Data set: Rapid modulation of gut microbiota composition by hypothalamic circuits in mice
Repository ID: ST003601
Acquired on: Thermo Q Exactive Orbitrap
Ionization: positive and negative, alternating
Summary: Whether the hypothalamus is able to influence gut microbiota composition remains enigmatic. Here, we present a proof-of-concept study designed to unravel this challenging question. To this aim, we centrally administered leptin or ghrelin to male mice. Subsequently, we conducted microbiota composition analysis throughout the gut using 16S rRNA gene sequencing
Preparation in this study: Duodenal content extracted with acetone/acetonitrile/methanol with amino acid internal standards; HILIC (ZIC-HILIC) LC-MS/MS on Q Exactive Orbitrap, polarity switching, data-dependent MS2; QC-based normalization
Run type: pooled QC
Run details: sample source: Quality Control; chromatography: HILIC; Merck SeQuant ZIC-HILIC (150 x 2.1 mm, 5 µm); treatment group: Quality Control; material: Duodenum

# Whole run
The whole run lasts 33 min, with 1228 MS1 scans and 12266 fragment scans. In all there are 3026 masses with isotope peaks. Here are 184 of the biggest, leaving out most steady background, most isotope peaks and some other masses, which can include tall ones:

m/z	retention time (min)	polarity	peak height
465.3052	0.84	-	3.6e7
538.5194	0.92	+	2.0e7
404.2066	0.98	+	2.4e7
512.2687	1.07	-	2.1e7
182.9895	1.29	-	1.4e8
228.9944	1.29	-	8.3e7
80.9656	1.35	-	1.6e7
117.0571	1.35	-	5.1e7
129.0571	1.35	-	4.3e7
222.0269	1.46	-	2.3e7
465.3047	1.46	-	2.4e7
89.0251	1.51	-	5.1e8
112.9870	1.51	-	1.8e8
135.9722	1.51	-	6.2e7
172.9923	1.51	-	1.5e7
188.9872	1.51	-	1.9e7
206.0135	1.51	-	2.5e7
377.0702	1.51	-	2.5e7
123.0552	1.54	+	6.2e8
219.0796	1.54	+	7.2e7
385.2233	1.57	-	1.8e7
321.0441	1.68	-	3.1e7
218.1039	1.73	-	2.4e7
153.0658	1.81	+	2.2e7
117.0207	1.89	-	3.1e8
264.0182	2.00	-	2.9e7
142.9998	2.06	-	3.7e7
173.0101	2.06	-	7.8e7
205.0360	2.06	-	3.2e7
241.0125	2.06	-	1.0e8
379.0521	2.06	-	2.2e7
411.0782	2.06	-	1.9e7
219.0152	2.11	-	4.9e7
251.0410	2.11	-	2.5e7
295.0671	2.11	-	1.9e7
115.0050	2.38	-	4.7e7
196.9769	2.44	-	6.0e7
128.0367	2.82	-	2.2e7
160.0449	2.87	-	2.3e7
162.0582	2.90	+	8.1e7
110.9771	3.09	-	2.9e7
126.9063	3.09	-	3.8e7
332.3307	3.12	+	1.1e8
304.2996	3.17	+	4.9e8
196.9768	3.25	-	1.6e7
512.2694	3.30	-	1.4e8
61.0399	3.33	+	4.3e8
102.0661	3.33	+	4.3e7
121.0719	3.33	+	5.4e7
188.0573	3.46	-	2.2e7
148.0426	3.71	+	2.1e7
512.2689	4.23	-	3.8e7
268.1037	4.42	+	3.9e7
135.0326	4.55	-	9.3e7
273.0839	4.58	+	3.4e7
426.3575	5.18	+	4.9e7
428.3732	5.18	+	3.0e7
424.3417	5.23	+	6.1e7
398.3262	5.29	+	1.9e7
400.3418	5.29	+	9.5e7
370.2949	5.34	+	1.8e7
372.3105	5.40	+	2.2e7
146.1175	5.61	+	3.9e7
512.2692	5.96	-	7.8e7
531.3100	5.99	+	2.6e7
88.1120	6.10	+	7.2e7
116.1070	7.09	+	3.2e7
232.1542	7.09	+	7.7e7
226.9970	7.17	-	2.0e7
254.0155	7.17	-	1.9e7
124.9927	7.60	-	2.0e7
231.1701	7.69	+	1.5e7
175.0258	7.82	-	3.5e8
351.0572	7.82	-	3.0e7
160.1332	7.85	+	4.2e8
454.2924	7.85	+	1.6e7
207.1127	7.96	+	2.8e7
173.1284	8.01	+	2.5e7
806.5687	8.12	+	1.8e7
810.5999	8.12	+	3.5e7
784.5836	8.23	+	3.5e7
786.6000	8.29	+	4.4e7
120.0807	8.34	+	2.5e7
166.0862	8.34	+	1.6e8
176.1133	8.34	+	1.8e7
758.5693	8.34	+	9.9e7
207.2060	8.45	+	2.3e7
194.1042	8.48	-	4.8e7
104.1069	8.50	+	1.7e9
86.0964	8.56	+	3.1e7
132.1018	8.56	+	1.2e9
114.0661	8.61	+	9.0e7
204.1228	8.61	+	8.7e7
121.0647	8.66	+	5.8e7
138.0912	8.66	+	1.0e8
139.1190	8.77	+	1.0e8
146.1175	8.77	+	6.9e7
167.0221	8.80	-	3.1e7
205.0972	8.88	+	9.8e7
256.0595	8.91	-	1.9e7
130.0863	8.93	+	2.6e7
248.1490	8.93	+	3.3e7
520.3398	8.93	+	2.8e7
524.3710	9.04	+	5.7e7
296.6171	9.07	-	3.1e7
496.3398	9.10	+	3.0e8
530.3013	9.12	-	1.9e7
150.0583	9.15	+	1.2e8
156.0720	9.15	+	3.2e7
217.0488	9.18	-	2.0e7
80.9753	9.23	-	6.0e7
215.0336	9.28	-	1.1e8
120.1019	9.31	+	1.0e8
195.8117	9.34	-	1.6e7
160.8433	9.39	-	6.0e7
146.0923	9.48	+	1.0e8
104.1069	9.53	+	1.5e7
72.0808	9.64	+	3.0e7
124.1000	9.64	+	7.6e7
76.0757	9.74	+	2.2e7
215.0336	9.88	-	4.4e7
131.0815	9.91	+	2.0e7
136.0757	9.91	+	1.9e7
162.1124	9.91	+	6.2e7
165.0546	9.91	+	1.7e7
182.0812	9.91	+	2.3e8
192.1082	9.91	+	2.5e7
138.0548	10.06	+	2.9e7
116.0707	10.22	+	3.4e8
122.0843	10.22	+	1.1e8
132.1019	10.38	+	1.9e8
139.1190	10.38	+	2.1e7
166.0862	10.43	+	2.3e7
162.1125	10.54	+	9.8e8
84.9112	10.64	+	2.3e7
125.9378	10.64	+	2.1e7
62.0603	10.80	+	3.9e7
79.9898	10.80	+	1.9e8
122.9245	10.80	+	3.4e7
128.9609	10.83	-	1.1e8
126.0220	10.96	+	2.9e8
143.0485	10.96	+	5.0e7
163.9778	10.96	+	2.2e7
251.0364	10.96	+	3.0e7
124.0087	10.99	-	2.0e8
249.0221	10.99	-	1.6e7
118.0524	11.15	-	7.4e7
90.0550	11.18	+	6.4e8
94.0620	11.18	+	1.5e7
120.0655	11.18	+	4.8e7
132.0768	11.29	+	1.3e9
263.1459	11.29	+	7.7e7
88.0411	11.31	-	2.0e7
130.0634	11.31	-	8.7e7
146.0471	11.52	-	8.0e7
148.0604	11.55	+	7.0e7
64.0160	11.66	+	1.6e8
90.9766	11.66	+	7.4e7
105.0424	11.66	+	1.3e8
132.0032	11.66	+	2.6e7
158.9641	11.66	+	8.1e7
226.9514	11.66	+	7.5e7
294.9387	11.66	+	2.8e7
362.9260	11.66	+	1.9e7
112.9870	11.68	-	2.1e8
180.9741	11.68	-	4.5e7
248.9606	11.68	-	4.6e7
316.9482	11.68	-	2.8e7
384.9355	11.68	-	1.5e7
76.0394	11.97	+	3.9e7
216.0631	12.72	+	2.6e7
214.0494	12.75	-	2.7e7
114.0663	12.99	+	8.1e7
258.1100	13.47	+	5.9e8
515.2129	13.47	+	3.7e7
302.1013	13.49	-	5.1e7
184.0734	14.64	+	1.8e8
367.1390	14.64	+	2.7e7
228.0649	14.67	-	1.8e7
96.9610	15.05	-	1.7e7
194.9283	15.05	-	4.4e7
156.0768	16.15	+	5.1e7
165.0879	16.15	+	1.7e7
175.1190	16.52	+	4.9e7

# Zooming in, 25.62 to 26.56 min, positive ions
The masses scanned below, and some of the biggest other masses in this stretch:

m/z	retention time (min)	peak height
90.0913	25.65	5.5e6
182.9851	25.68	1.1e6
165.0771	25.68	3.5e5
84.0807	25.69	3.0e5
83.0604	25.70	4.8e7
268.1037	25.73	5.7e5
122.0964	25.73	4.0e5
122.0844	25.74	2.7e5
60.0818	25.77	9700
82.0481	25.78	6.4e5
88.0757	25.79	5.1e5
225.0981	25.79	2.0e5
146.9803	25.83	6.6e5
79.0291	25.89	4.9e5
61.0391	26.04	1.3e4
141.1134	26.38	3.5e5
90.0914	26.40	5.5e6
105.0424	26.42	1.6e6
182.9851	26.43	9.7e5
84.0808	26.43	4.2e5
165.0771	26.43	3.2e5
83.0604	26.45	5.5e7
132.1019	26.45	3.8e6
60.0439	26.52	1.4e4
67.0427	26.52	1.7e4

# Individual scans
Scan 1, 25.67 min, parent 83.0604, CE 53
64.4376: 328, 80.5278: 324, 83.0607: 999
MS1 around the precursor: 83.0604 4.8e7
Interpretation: Composition C4H7N2+; not identified further. A better scan would help confirm this.

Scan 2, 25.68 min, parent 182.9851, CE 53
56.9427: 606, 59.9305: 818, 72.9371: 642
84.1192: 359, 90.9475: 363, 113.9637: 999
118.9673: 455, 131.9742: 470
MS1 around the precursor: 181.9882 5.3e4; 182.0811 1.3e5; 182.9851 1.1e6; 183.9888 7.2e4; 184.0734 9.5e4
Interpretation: Likely inorganic or metal-containing ion. (p = 0.80)

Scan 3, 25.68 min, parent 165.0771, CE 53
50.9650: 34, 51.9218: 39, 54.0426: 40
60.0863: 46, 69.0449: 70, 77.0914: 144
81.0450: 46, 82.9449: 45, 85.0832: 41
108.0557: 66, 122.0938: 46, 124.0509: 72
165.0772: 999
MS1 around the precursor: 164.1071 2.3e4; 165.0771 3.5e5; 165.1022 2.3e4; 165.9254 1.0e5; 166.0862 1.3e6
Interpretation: Composition C7H9N4O+; not identified further. A better scan would help confirm this.

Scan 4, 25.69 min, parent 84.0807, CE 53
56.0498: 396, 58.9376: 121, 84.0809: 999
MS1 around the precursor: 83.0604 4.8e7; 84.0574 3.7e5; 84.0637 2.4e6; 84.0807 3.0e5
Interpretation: Likely formula C5H9N ([M+H]+, ion C5H10N+). (p = 0.81) The spectrum may be mixed.
Candidates for C5H9N [M+H]+, with the chance of each: Pentanenitrile, CCCCC#N (0.06); 2-Methylbutyronitrile, CCC(C)C#N (0.04); other (0.90)
Annotated peaks: m/z 84.0809 precursor; m/z 56.0498 C3H6N+ (loss of C2H4)

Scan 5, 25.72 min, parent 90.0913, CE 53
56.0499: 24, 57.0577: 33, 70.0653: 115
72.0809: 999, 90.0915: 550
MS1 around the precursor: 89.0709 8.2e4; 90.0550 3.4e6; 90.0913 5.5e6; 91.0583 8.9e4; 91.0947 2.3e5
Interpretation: Likely Dimethylethanolamine, CN(C)CCO (C4H11NO, [M+H]+). (p = 0.77). Likely class: Organonitrogen compounds.
Candidates for C4H11NO [M+H]+, with the chance of each: Dimethylethanolamine, CN(C)CCO (0.77); other (0.23)
Annotated peaks: m/z 90.0915 precursor; m/z 72.0809 C4H10N+ (loss of H2O)

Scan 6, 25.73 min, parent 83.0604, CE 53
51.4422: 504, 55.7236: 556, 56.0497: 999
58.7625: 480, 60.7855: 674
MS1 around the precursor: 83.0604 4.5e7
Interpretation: Composition C4H7N2+; not identified further. A better scan would help confirm this. Some main peaks are unassigned, so the spectrum may be mixed.

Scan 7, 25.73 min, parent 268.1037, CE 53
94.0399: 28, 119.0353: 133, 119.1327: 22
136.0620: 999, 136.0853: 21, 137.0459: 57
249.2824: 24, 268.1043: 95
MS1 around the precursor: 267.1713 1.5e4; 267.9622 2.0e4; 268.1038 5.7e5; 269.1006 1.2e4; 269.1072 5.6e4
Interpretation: Likely Adenosine, Nc1ncnc2c1ncn2C1OC(CO)C(O)C1O (C10H13N5O4, [M+H]+). (p = 0.84).
Candidates for C10H13N5O4 [M+H]+, with the chance of each: Adenosine, Nc1ncnc2c1ncn2C1OC(CO)C(O)C1O (0.84); other (0.16)
Annotated peaks: m/z 268.1043 precursor; m/z 137.0459 C5H5N4O+ (loss of C5H9NO3); m/z 136.0620 C5H6N5+ protonated adenine; m/z 119.0353 C5H3N4+ (loss of C5H11NO4)

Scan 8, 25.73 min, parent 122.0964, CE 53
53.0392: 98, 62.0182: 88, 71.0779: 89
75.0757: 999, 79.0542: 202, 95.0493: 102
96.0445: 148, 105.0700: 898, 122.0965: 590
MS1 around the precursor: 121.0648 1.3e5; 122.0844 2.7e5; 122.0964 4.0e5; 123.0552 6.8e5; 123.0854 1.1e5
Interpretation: Composition C8H12N+; not identified further. The spectrum may be mixed.

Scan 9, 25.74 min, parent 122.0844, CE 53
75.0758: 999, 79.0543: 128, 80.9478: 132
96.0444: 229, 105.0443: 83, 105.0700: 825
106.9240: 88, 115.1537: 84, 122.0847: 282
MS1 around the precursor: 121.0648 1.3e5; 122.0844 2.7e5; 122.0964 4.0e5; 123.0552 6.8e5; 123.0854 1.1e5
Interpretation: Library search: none. No formula scored well. By mass alone: 79.0543 C6H7+. The spectrum may be mixed.

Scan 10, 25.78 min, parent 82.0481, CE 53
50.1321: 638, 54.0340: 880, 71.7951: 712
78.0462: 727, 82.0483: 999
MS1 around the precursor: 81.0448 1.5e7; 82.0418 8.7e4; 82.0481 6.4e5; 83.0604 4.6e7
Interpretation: Composition C4H5N2+; not identified further. The selected precursor is its M+1 isotope peak.

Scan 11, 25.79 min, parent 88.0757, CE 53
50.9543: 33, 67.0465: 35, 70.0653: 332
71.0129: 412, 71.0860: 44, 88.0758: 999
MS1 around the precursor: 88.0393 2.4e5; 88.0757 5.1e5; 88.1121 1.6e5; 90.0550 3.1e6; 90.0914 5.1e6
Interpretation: Likely formula C4H9NO ([M+H]+, ion C4H10NO+).

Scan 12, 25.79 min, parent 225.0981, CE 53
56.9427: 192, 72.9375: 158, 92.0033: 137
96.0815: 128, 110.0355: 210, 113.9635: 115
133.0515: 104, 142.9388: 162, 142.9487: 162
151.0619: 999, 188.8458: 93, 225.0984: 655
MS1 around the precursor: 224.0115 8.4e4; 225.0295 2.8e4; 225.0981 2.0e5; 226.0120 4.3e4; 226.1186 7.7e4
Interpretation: Likely formula C9H12N4O3 ([M+H]+, ion C9H13N4O3+). (p = 0.72).
Candidates for C9H12N4O3 [M+H]+, with the chance of each: O=C1CN=CNc2c1ncn2COCCO (0.09); COc1ncnc2c1ncn2CC(O)CO (in silico) (0.07); other (0.84)
Annotated peaks: m/z 225.0984 precursor; m/z 151.0619 C6H7N4O+ (loss of C3H6O2); m/z 133.0515 C6H5N4+ (loss of C3H8O3); m/z 110.0355 C4H4N3O+ (loss of C5H9NO2); m/z 96.0815 C6H10N+ (loss of C3H3N3O3)

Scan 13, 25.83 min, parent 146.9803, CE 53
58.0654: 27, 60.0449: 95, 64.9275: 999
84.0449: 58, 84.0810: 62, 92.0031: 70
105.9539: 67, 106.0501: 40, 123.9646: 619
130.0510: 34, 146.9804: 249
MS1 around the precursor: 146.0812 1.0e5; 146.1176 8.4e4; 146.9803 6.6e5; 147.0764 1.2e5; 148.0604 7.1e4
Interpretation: Likely inorganic or metal-containing ion. (p = 0.80)

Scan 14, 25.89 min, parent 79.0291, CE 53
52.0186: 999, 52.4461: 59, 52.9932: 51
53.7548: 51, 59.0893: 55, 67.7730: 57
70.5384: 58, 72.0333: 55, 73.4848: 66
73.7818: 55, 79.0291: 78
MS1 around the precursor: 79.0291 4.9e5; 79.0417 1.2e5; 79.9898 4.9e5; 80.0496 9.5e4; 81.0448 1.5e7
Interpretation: Likely formula C4H2N2 ([M+H]+, ion C4H3N2+). (p = 0.84).
Candidates for C4H2N2 [M+H]+, with the chance of each: fumaronitrile, N#CC=CC#N (0.12); other (0.88)
Annotated peaks: m/z 79.0291 precursor; m/z 52.0186 C3H2N+ (loss of HCN)

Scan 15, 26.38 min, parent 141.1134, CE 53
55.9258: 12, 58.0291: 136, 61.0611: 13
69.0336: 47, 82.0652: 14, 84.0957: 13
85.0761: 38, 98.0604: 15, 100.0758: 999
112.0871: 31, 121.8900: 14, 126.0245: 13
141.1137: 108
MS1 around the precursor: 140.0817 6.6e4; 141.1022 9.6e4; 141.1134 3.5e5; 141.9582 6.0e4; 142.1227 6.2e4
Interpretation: Best ion formula, uncertain: C6H13N4+. A better scan would help confirm this.

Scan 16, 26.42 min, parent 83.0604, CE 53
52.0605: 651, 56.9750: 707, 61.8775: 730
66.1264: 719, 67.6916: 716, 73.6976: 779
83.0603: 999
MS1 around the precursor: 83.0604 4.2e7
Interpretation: Composition C4H7N2+; not identified further. A better scan would help confirm this. Some main peaks are unassigned, so the spectrum may be mixed.

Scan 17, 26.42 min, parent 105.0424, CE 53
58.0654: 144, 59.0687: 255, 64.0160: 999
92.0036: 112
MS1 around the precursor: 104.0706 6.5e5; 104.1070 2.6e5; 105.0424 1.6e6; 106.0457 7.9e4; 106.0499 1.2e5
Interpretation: Best ion formula, uncertain: C4H6N2Na+. A better scan would help confirm this. (p = 0.69).
Annotated peaks: m/z 64.0160 C2H3NNa+ (loss of C2H3N)

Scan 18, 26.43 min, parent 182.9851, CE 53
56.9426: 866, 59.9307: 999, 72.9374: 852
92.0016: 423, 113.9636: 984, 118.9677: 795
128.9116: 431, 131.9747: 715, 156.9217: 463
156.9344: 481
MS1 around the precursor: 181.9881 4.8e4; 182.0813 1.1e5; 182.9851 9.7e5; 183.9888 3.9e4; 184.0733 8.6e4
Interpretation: Likely inorganic or metal-containing ion. (p = 0.80)

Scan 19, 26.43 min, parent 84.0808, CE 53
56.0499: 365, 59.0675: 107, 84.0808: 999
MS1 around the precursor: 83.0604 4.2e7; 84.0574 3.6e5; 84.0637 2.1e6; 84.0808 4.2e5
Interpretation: Likely formula C5H9N ([M+H]+, ion C5H10N+). A better scan would help confirm this. (p = 0.71) The spectrum may be mixed.
Candidates for C5H9N [M+H]+, with the chance of each: Pentanenitrile, CCCCC#N (0.29); 2-Methylbutyronitrile, CCC(C)C#N (0.03); other (0.68)
Annotated peaks: m/z 84.0808 precursor; m/z 56.0499 C3H6N+ (loss of C2H4)

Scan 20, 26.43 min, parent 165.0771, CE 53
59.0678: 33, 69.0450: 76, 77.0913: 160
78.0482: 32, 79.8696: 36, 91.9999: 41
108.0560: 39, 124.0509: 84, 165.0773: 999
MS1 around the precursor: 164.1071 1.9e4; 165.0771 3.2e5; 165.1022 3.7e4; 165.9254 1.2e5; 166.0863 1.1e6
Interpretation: Best ion formula, uncertain: C7H9N4O+.

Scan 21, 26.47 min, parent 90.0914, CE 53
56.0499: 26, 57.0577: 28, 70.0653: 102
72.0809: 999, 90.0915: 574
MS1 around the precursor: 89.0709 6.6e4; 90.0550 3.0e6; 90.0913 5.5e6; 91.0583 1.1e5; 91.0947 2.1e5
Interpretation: Likely Dimethylethanolamine, CN(C)CCO (C4H11NO, [M+H]+). (p = 0.77). Likely class: Organonitrogen compounds.
Candidates for C4H11NO [M+H]+, with the chance of each: Dimethylethanolamine, CN(C)CCO (0.77); other (0.23)
Annotated peaks: m/z 90.0915 precursor; m/z 72.0809 C4H10N+ (loss of H2O)

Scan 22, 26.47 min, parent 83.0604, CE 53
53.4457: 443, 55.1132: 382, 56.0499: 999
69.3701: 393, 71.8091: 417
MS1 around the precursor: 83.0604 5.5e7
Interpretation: Composition C4H7N2+; not identified further. A better scan would help confirm this. Some main peaks are unassigned, so the spectrum may be mixed.

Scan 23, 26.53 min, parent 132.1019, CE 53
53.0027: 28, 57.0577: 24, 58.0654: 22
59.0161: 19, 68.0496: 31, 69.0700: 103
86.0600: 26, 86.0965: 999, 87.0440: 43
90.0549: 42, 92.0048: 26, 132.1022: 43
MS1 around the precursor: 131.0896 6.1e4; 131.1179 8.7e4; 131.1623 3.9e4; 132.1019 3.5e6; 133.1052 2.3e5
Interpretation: [M+H]+ of C6H13NO2; a weak lead is Isoleucine, CCC(C)C(N)C(=O)O or something close to it. (p = 0.52). Likely class: Carboxylic acids and derivatives.
Candidates for C6H13NO2 [M+H]+, with the chance of each: Isoleucine, CCC(C)C(N)C(=O)O (0.34); Leucine, CC(C)CC(N)C(=O)O (0.09); Norleucine, CCCCC(N)C(=O)O (0.03); other (0.54)
Annotated peaks: m/z 132.1022 precursor; m/z 90.0549 C3H8NO2+ (loss of C3H6); m/z 87.0440 C4H7O2+ (loss of C2H7N); m/z 86.0965 C5H12N+ (loss of CH2O2); m/z 69.0700 C5H9+ (loss of CH5NO2)

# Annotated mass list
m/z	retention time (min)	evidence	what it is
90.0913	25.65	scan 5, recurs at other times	likely Dimethylethanolamine, C4H11NO [M+H]+ (perhaps background, or a peak's tail)
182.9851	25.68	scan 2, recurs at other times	probably an inorganic or metal-containing ion (perhaps background, or a peak's tail)
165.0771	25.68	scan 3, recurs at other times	probably C7H9N4O+ (perhaps background, or a peak's tail)
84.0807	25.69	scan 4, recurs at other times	probably C5H9N [M+H]+ (the spectrum may be mixed) (perhaps background, or a peak's tail)
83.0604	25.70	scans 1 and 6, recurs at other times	probably C4H7N2+ (perhaps background, or a peak's tail)
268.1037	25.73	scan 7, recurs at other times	likely Adenosine, C10H13N5O4 [M+H]+ (perhaps background, or a peak's tail)
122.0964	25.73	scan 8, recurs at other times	probably C8H12N+ (the spectrum may be mixed) (perhaps background, or a peak's tail)
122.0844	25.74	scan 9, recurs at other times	unassigned (perhaps background, or a peak's tail)
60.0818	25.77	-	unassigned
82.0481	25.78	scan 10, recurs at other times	perhaps an isotope peak of C4H5N2+ (perhaps background, or a peak's tail)
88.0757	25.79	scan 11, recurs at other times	probably C4H9NO [M+H]+ (perhaps background, or a peak's tail)
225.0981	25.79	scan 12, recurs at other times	probably C9H12N4O3 [M+H]+ (perhaps background, or a peak's tail)
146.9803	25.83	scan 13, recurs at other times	probably an inorganic or metal-containing ion (perhaps background, or a peak's tail)
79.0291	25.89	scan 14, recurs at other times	probably C4H2N2 [M+H]+ (perhaps background, or a peak's tail)
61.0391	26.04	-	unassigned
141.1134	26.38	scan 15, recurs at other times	tentatively C6H13N4+ (perhaps background, or a peak's tail)
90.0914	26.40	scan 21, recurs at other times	likely Dimethylethanolamine, C4H11NO [M+H]+ (perhaps background, or a peak's tail)
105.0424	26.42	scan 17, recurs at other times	tentatively C4H6N2Na+ (perhaps background, or a peak's tail)
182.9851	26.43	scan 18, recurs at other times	probably an inorganic or metal-containing ion (perhaps background, or a peak's tail)
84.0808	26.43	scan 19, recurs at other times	probably C5H9N [M+H]+ (the spectrum may be mixed) (perhaps background, or a peak's tail)
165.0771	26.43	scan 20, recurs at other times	tentatively C7H9N4O+ (perhaps background, or a peak's tail)
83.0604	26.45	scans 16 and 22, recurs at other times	probably C4H7N2+ (the spectrum may be mixed) (perhaps background, or a peak's tail)
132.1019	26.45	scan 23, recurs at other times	tentatively Isoleucine or an isomer, C6H13NO2 [M+H]+ (perhaps background, or a peak's tail)
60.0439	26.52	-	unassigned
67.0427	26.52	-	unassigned